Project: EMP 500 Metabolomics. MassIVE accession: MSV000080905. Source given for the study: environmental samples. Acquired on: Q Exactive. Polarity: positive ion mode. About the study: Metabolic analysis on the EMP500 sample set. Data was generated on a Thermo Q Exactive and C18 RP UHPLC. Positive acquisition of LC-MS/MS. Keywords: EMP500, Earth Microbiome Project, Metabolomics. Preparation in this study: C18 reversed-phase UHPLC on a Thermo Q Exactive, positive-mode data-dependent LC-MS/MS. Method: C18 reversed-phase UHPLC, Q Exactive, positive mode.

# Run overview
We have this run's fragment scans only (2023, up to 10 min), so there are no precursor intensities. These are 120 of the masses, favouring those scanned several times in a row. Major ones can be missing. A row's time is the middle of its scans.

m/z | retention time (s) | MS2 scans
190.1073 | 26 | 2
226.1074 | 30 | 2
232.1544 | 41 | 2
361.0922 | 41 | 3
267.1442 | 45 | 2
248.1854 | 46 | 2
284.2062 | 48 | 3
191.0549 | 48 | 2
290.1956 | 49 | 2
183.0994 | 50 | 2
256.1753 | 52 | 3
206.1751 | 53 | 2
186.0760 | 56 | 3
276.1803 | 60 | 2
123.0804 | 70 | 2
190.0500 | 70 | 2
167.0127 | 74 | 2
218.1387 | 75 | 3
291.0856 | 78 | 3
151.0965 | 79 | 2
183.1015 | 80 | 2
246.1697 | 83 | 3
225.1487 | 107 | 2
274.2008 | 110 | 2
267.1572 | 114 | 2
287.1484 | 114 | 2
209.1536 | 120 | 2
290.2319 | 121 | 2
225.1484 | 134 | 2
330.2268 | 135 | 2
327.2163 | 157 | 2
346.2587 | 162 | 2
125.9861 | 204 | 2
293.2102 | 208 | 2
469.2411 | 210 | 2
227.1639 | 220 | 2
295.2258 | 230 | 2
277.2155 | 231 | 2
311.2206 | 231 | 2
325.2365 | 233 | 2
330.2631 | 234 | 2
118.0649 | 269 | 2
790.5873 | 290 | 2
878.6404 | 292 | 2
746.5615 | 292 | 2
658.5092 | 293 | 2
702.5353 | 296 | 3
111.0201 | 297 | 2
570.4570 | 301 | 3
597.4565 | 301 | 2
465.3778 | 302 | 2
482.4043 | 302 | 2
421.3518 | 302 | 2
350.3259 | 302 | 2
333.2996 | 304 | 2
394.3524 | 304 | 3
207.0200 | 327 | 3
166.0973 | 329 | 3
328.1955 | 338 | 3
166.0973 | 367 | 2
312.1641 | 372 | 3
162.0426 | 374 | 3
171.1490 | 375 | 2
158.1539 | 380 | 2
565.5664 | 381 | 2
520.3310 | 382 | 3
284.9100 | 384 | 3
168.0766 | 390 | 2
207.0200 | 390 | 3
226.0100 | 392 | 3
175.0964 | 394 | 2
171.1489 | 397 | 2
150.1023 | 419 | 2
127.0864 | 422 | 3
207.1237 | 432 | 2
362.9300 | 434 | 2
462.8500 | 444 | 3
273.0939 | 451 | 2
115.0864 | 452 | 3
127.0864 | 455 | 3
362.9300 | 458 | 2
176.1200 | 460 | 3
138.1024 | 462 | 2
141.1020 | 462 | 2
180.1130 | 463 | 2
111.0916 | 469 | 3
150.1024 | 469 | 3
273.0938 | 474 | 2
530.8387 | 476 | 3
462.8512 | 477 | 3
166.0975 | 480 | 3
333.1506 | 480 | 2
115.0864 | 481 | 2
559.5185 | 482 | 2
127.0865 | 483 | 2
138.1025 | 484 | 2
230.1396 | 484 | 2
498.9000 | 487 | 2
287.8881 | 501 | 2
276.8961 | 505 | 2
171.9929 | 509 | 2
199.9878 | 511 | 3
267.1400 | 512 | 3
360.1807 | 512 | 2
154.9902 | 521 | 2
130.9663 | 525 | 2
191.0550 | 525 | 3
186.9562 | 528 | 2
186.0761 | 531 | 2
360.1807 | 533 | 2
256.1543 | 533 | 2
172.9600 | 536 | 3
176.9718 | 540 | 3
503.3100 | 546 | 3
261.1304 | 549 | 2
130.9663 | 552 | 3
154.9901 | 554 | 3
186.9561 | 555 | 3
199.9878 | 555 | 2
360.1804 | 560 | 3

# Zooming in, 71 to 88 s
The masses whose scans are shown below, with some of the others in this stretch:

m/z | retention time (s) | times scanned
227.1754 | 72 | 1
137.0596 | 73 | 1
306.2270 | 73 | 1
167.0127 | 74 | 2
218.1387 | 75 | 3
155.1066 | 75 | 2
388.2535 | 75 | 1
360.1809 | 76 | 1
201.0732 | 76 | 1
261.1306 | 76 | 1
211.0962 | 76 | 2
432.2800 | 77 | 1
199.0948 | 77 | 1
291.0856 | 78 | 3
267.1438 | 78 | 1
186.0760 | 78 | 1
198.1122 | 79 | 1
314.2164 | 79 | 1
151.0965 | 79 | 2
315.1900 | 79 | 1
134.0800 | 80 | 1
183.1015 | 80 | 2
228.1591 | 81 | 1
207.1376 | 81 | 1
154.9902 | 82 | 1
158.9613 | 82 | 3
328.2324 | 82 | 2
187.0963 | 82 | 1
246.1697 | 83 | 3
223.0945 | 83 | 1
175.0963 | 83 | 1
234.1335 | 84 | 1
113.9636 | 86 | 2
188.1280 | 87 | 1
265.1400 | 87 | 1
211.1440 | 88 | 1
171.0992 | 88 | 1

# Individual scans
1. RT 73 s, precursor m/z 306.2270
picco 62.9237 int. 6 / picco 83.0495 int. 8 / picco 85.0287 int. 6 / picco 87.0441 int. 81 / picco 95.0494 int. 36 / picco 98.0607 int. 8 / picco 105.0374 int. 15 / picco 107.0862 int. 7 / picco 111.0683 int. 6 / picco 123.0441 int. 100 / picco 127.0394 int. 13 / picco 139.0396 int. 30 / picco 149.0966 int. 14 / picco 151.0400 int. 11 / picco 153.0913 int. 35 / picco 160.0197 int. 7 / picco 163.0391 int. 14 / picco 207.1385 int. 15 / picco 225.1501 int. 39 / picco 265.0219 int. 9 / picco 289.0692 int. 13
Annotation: Best ion formula, uncertain: C15H32NO5+. This ion alone may not settle the call. Estimated probability 0.52.
Annotated peaks:
207.1385 = C13H19O2+
153.0913 = C9H13O2+
149.0966 = C10H13O+
139.0396 = C7H7O3+
127.0394 = C6H7O3+
123.0441 = C7H7O2+
107.0862 = C8H11+
98.0607 = C5H8NO+
95.0494 = C6H7O+
87.0441 = C4H7O2+
85.0287 = C4H5O2+
83.0495 = C5H7O+

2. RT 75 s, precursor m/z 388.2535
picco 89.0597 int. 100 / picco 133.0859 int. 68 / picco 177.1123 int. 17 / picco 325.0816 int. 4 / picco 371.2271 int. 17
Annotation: [M+NH4]+ of C16H34O9, probably Octaethylene glycol, OCCOCCOCCOCCOCCOCCOCCOCCO. Estimated probability 0.89.
Candidates for C16H34O9 [M+NH4]+, with the chance of each:
Octaethylene glycol, OCCOCCOCCOCCOCCOCCOCCOCCO (0.89)
something else (0.11)
Annotated peaks:
371.2271 = C16H35O9+ loss of NH3
177.1123 = C8H17O4+ (piece *CCOCCOCCOCCO)
133.0859 = C6H13O3+ (piece *CCOCCOCCO)
89.0597 = C4H9O2+ (piece *CCOCCO)

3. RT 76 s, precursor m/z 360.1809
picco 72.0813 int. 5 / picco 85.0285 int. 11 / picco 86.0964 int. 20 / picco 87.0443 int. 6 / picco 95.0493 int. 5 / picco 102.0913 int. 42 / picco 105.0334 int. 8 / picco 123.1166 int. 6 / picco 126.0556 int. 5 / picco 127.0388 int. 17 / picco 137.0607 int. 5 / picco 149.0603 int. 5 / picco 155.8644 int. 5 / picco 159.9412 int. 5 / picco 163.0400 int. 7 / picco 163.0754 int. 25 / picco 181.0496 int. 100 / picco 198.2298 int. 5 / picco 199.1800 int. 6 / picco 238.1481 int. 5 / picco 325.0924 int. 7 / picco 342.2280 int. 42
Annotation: Best ion formula, uncertain: C20H26NO5+. A better scan would help confirm this. Estimated probability 0.65.
Annotated peaks:
181.0496 = C9H9O4+
163.0754 = C10H11O2+
149.0603 = C9H9O2+
127.0388 = C6H7O3+
126.0556 = C6H8NO2+
123.1166 = C9H15+
105.0334 = C7H5O+
102.0913 = C5H12NO+
95.0493 = C6H7O+
87.0443 = C4H7O2+
86.0964 = C5H12N+
85.0285 = C4H5O2+
72.0813 = C4H10N+

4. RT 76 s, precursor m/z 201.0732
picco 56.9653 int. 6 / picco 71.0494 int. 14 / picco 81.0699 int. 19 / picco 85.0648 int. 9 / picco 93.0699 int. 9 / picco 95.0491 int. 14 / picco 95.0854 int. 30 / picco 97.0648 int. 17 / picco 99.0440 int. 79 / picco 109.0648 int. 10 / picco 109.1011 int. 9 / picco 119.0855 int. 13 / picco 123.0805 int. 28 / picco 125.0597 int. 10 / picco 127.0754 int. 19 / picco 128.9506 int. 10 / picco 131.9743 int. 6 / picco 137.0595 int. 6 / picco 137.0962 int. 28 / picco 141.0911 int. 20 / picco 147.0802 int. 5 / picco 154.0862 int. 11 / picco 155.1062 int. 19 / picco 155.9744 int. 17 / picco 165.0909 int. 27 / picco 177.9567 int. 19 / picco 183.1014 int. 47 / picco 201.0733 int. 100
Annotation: Reads as inorganic or metal-containing ion. A better scan would help confirm this. Estimated probability 0.78.

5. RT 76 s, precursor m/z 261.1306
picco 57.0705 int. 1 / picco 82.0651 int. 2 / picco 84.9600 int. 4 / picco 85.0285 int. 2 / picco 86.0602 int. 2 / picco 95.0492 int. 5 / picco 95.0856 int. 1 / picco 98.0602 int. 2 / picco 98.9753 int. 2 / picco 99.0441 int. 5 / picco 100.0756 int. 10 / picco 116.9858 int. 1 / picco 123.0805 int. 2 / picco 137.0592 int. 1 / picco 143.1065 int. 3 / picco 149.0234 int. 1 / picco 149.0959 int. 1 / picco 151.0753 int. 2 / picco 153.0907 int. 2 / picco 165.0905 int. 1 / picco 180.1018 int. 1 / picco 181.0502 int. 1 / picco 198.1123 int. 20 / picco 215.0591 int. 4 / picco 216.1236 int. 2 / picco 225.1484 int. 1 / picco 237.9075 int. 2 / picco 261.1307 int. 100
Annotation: The ion is C10H22NaO6+. This ion alone may not settle the call.

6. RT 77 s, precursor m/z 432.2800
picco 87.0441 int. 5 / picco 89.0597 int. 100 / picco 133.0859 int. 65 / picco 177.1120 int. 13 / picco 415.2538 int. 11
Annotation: [M+NH4]+ of C18H38O10, probably Nonaethylene glycol, OCCOCCOCCOCCOCCOCCOCCOCCOCCO. Estimated probability 0.88.
Candidates for C18H38O10 [M+NH4]+, with the chance of each:
Nonaethylene glycol, OCCOCCOCCOCCOCCOCCOCCOCCOCCO (0.88)
something else (0.12)
Annotated peaks:
415.2538 = C18H39O10+ loss of NH3
177.1120 = C8H17O4+ (piece *CCOCCOCCOCCO)
133.0859 = C6H13O3+ (piece *CCOCCOCCO)
89.0597 = C4H9O2+ (piece *CCOCCO)
87.0441 = C4H7O2+

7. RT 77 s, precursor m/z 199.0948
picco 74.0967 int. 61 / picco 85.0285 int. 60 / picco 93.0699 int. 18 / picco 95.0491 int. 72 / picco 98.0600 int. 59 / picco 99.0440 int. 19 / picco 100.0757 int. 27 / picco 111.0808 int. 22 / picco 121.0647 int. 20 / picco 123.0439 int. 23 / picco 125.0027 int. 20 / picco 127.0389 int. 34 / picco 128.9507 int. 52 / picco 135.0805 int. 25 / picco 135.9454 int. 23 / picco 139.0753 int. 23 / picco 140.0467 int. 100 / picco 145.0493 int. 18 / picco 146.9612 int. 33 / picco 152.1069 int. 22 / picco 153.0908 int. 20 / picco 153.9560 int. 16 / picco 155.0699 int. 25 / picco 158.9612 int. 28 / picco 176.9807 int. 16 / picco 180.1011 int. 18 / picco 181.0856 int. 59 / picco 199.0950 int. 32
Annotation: Precursor loses H2O to 181.0856. By mass alone: 135.0805 C9H11O+, 127.0389 C6H7O3+, 111.0808 C7H11O+, 99.0440 C5H7O2+, 95.0491 C6H7O+, 93.0699 C7H9+, 85.0285 C4H5O2+. No formula scored well. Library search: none.

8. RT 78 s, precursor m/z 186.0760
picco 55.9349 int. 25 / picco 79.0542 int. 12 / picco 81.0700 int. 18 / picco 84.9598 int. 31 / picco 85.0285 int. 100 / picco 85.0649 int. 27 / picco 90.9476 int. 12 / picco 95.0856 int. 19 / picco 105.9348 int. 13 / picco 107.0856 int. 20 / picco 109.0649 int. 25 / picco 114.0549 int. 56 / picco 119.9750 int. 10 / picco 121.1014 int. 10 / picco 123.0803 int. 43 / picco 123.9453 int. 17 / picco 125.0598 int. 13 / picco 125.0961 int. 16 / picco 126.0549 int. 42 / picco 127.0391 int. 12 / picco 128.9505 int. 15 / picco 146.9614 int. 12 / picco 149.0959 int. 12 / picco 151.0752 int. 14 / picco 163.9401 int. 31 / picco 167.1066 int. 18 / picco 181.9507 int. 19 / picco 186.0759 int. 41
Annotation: Best ion formula, uncertain: C8H12NO4+. Estimated probability 0.81.
Annotated peaks:
186.0759 = C8H12NO4+ (precursor)
127.0391 = C6H7O3+ loss of C2H5NO
126.0549 = C6H8NO2+ loss of C2H4O2
125.0598 = C7H9O2+ loss of CH3NO2
114.0549 = C5H8NO2+ loss of C3H4O2
109.0649 = C7H9O+ loss of CH3NO3
95.0856 = C7H11+ loss of CHNO4
85.0649 = C5H9O+
85.0285 = C4H5O2+
81.0700 = C6H9+
79.0542 = C6H7+

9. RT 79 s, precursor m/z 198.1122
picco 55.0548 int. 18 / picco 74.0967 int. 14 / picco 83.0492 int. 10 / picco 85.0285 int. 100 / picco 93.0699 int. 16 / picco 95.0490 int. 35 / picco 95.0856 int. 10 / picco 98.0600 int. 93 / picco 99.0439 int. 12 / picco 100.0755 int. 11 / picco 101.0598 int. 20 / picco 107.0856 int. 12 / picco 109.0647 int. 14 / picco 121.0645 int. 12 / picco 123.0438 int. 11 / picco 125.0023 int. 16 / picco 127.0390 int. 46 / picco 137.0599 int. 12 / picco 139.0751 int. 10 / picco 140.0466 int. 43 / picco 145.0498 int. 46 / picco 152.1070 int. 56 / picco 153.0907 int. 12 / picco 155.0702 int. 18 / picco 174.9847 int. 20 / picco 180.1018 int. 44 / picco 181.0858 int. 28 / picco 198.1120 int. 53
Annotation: Level 4: C10H16NO3+.
Annotated peaks:
198.1120 = C10H16NO3+ (precursor)
181.0858 = C10H13O3+ loss of NH3
180.1018 = C10H14NO2+ loss of H2O
155.0702 = C8H11O3+ loss of C2H5N
153.0907 = C9H13O2+ loss of CH3NO
152.1070 = C9H14NO+ loss of CH2O2
140.0466 = C7H8O3+•
139.0751 = C8H11O2+ loss of C2H5NO
137.0599 = C8H9O2+ loss of C2H7NO
127.0390 = C6H7O3+ loss of C4H9N
123.0438 = C7H7O2+ loss of C3H9NO
121.0645 = C8H9O+ loss of C2H7NO2
109.0647 = C7H9O+ loss of C3H7NO2
107.0856 = C8H11+ loss of C2H5NO3
101.0598 = C5H9O2+ loss of C5H7NO
100.0755 = C5H10NO+ loss of C5H6O2
99.0439 = C5H7O2+ loss of C5H9NO
98.0600 = C5H8NO+
95.0856 = C7H11+
95.0490 = C6H7O+
93.0699 = C7H9+
85.0285 = C4H5O2+
83.0492 = C5H7O+
74.0967 = C4H12N+
55.0548 = C4H7+

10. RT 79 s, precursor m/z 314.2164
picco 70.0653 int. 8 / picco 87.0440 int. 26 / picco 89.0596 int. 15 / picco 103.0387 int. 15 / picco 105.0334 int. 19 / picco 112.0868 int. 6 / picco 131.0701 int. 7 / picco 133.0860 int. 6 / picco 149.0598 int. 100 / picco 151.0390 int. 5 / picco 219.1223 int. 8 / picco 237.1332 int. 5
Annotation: Best ion formula, uncertain: C13H32NO7+. A better scan would help confirm this. Estimated probability 0.67.
Candidates for C13H28O7 [M+NH4]+, with the chance of each:
hexaethylene glycol monomethyl ether, COCCOCCOCCOCCOCCOCCO (0.29)
something else (0.71)
Annotated peaks:
237.1332 = C10H21O6+
219.1223 = C10H19O5+
149.0598 = C9H9O2+
133.0860 = C6H13O3+
131.0701 = C6H11O3+
105.0334 = C7H5O+
103.0387 = C4H7O3+
89.0596 = C4H9O2+
87.0440 = C4H7O2+

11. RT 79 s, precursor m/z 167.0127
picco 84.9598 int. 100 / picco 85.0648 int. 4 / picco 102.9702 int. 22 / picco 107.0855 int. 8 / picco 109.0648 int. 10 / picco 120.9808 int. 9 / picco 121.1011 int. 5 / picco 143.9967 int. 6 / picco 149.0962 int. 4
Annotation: Reads as inorganic or metal-containing ion. Estimated probability 0.80.

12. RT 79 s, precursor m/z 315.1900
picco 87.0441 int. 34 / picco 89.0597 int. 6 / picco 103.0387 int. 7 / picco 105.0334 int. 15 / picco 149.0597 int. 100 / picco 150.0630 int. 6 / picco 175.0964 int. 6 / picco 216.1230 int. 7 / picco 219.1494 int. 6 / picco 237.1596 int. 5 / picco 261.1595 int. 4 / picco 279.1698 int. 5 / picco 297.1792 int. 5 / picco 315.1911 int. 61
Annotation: Best ion formula, uncertain: C15H27N2O5+. This ion alone may not settle the call. Estimated probability 0.70.
Annotated peaks:
315.1911 = C15H27N2O5+ (precursor)
279.1698 = C15H23N2O3+ loss of 2 H2O
261.1595 = C15H21N2O2+ loss of 3 H2O
237.1596 = C13H21N2O2+ loss of C2H6O3
219.1494 = C13H19N2O+
216.1230 = C10H18NO4+ loss of C5H9NO
175.0964 = C8H15O4+
149.0597 = C9H9O2+
105.0334 = C7H5O+
103.0387 = C4H7O3+
89.0597 = C4H9O2+
87.0441 = C4H7O2+

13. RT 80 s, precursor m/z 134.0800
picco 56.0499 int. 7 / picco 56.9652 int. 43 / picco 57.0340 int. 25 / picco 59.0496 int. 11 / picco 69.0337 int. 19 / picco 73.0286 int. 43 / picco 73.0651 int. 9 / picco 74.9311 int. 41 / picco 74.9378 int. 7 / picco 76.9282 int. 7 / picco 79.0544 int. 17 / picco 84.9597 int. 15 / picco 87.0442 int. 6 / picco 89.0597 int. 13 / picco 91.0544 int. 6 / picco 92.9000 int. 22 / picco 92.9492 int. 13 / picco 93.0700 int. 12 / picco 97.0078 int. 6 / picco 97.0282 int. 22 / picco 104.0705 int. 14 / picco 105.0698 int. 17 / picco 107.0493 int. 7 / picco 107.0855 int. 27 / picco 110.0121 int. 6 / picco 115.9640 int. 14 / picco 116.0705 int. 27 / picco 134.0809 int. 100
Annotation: Precursor loses H2O to 116.0705, CH2O to 104.0705, CH3NO to 89.0597. By mass alone: 116.0705 C5H10NO2+, 104.0705 C4H10NO2+, 89.0597 C4H9O2+, 87.0442 C4H7O2+, 73.0651 C4H9O+, 73.0286 C3H5O2+, 59.0496 C3H7O+, 57.0340 C3H5O+, 56.0499 C3H6N+. Commonly read as 89.0597 (polyethylene glycol unit), though other structures fit. No formula scored well. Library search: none.

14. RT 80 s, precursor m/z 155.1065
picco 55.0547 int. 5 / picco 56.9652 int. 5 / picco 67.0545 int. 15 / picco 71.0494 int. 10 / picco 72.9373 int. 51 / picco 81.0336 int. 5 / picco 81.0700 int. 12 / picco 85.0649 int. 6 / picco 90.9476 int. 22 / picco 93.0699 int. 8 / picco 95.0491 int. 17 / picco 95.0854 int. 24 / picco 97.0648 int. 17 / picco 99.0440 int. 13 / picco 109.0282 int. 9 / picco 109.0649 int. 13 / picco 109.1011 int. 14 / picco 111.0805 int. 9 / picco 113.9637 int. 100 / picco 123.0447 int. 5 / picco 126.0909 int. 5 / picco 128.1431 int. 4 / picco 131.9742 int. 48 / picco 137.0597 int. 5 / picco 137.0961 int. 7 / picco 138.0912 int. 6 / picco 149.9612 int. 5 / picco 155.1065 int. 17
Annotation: C9H15O2+; most likely C9H14O2 as [M+H]+. No structure assigned. Some main peaks are unassigned, so the spectrum may be mixed.

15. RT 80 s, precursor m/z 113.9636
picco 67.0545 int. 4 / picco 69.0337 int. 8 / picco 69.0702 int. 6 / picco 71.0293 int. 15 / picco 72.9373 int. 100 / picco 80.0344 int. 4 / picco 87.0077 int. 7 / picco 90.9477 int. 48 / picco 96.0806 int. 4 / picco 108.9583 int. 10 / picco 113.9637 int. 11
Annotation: Reads as iron adduct ion (FeC2H4NO+). Estimated probability 0.97.

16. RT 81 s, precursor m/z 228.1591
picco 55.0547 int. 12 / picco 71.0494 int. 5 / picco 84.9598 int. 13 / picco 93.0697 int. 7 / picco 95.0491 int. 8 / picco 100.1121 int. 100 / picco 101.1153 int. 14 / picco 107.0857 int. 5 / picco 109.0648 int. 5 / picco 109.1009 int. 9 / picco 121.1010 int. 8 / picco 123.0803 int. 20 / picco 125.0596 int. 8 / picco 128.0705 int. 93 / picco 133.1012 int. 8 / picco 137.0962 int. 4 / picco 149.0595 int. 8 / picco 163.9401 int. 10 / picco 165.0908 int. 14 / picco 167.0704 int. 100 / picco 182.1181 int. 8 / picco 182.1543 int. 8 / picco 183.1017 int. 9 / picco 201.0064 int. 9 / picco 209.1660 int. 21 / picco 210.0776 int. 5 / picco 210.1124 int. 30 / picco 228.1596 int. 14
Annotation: The ion is C12H22NO3+. Estimated probability 0.95.
Annotated peaks:
228.1596 = C12H22NO3+ (precursor)
183.1017 = C10H15O3+ loss of C2H7N
182.1543 = C11H20NO+ loss of CH2O2
182.1181 = C10H16NO2+ loss of C2H6O
165.0908 = C10H13O2+
137.0962 = C9H13O+ loss of C3H9NO2
133.1012 = C10H13+
128.0705 = C6H10NO2+
125.0596 = C7H9O2+
123.0803 = C8H11O+
121.1010 = C9H13+
109.1009 = C8H13+
109.0648 = C7H9O+
107.0857 = C8H11+
100.1121 = C6H14N+
95.0491 = C6H7O+
93.0697 = C7H9+
71.0494 = C4H7O+
55.0547 = C4H7+

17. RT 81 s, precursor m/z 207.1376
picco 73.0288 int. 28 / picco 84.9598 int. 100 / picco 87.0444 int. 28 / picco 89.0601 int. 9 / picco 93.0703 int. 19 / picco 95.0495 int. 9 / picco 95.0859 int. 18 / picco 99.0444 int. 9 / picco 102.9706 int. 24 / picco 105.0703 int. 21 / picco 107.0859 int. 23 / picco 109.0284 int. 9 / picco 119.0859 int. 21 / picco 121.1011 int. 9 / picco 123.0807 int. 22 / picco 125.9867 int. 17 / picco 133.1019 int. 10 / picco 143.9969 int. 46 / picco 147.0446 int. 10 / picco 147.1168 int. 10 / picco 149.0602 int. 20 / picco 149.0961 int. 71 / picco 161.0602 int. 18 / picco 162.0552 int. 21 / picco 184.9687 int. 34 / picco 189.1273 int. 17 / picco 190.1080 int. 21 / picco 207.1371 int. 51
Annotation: The ion is C13H19O2+. Estimated probability 1.00.
Annotated peaks:
207.1371 = C13H19O2+ (precursor)
189.1273 = C13H17O+ loss of H2O
149.0961 = C10H13O+ loss of C3H6O
149.0602 = C9H9O2+ loss of C4H10
147.1168 = C11H15+ loss of C2H4O2
133.1019 = C10H13+ loss of C3H6O2
123.0807 = C8H11O+ loss of C5H8O
121.1011 = C9H13+ loss of C4H6O2
119.0859 = C9H11+ loss of C4H8O2
109.0284 = C6H5O2+ loss of C7H14
107.0859 = C8H11+
105.0703 = C8H9+
99.0444 = C5H7O2+
95.0859 = C7H11+
95.0495 = C6H7O+
93.0703 = C7H9+
87.0444 = C4H7O2+
73.0288 = C3H5O2+

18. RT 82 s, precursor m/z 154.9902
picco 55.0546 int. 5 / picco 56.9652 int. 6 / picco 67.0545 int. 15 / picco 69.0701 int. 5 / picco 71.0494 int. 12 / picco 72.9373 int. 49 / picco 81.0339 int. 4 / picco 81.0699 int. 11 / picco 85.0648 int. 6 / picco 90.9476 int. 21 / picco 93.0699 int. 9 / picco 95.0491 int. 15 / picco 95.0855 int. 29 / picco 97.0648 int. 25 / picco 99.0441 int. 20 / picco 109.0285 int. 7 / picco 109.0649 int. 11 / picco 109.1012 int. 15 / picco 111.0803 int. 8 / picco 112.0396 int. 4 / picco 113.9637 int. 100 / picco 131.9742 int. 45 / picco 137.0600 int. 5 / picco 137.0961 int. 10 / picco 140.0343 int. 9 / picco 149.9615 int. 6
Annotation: Reads as iron adduct ion (FeC4H7N2O+). Estimated probability 0.95.

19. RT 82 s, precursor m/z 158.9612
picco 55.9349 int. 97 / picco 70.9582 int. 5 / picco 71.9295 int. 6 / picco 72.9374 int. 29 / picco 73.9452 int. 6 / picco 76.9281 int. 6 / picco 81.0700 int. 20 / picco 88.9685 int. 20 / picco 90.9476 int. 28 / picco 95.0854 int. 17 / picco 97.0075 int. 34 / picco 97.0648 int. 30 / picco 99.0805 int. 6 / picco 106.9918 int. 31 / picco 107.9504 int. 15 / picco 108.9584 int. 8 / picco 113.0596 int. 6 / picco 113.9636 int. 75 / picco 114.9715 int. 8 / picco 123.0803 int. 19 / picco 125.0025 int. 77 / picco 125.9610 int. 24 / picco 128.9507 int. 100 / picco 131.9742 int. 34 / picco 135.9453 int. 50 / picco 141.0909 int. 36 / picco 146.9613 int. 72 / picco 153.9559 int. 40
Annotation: Reads as inorganic or metal-containing ion. Estimated probability 0.80.

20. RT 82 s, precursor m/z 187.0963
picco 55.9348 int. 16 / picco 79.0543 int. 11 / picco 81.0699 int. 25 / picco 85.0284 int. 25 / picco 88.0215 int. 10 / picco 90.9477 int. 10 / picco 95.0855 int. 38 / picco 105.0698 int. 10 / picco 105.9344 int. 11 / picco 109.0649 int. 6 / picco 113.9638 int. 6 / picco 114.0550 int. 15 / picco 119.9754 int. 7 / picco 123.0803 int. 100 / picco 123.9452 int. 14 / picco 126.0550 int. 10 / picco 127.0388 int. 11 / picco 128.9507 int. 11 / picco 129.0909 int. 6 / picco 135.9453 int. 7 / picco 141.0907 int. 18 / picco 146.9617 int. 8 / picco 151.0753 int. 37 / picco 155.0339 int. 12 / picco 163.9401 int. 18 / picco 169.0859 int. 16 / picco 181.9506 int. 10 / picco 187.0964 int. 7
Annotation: C9H15O4+; most likely C9H14O4 as [M+H]+. No structure assigned. Estimated probability 0.79.
Annotated peaks:
187.0964 = C9H15O4+ (precursor)
169.0859 = C9H13O3+ loss of H2O
151.0753 = C9H11O2+ loss of 2 H2O
141.0907 = C8H13O2+ loss of CH2O2
129.0909 = C7H13O2+ loss of C2H2O2
127.0388 = C6H7O3+ loss of C3H8O
123.0803 = C8H11O+ loss of CH2O2 + H2O
109.0649 = C7H9O+ loss of C2H6O3
105.0698 = C8H9+
95.0855 = C7H11+ loss of C2H4O4
85.0284 = C4H5O2+
81.0699 = C6H9+
79.0543 = C6H7+

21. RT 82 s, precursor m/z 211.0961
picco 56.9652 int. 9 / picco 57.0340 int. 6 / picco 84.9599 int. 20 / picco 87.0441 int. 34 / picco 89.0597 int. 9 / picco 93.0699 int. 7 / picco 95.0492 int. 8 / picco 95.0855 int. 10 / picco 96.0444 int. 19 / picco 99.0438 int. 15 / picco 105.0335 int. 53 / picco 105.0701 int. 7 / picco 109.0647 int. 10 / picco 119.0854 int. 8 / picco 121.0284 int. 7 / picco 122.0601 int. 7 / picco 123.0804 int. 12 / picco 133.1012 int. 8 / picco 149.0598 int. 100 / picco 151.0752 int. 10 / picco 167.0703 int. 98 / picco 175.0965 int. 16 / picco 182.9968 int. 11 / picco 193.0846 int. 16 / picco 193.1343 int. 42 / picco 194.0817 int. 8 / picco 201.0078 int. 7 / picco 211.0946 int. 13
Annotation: C11H15O4+; most likely C11H14O4 as [M+H]+. No structure assigned. A better scan would help confirm this. Estimated probability 0.87.
Candidates for C11H14O4 [M+H]+, with the chance of each:
2-(2-Hydroxyethoxy)ethyl benzoate, O=C(OCCOCCO)c1ccccc1 (0.16)
something else (0.84)
Annotated peaks:
211.0946 = C11H15O4+ (precursor)
167.0703 = C9H11O3+ loss of C2H4O
151.0752 = C9H11O2+ loss of C2H4O2
149.0598 = C9H9O2+ loss of C2H6O2
133.1012 = C10H13+ loss of CH2O4
123.0804 = C8H11O+ loss of C3H4O3
121.0284 = C7H5O2+ loss of C4H10O2
119.0854 = C9H11+ loss of C2H4O4
109.0647 = C7H9O+
105.0701 = C8H9+
105.0335 = C7H5O+
99.0438 = C5H7O2+
95.0855 = C7H11+
95.0492 = C6H7O+
93.0699 = C7H9+
89.0597 = C4H9O2+
87.0441 = C4H7O2+
57.0340 = C3H5O+

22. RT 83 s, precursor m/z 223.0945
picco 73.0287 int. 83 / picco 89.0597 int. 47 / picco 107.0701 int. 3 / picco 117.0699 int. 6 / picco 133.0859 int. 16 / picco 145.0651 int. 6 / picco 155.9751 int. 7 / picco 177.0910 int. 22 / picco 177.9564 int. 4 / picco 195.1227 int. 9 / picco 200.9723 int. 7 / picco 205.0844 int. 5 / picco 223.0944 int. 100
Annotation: Best ion formula, uncertain: C10H16NaO4+. This ion alone may not settle the call. Estimated probability 0.70.
Annotated peaks:
223.0944 = C10H16NaO4+ (precursor)
205.0844 = C10H14NaO3+ loss of H2O
145.0651 = C10H9O+
133.0859 = C6H13O3+ loss of C4H3NaO
117.0699 = C9H9+
107.0701 = C4H11O3+
89.0597 = C4H9O2+
73.0287 = C3H5O2+

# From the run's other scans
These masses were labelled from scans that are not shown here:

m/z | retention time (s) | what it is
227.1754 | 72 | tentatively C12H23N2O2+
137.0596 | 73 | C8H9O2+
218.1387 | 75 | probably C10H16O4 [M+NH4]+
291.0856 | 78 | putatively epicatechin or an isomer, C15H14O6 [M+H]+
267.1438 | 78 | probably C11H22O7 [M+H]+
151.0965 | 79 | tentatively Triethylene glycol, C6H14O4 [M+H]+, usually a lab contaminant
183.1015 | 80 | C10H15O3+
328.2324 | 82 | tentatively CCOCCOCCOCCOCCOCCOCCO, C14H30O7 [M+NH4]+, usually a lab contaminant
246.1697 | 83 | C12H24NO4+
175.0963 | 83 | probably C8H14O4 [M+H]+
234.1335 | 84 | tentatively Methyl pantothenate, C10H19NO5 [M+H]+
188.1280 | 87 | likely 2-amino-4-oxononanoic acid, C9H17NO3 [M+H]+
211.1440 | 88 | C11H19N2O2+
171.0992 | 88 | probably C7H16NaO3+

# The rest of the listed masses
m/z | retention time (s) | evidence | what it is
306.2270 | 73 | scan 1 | tentatively C15H32NO5+
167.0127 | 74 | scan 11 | probably an inorganic or metal-containing ion
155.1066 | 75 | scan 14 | probably C9H14O2 [M+H]+ (the spectrum may be mixed)
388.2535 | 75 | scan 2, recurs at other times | likely Octaethylene glycol, C16H34O9 [M+NH4]+, usually a lab contaminant (perhaps background, or a peak's tail)
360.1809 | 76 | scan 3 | tentatively C20H26NO5+
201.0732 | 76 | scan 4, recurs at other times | probably an inorganic or metal-containing ion (perhaps background, or a peak's tail)
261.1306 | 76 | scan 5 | probably C10H22NaO6+
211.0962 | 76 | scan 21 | probably C11H14O4 [M+H]+
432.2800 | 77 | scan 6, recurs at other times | likely Nonaethylene glycol, C18H38O10 [M+NH4]+, usually a lab contaminant (perhaps background, or a peak's tail)
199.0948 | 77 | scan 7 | unknown
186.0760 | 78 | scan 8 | tentatively C8H12NO4+
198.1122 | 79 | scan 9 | C10H16NO3+
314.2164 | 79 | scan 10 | tentatively C13H32NO7+
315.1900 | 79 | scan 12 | tentatively C15H27N2O5+
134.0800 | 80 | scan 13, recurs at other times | unknown (perhaps background, or a peak's tail)
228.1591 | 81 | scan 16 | C12H22NO3+
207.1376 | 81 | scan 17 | C13H19O2+
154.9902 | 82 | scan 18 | probably an iron adduct ion
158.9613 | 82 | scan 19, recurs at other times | probably an inorganic or metal-containing ion (perhaps background, or a peak's tail)
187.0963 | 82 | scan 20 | probably C9H14O4 [M+H]+
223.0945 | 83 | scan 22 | tentatively C10H16NaO4+
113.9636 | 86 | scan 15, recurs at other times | probably an iron adduct ion (perhaps background, or a peak's tail)
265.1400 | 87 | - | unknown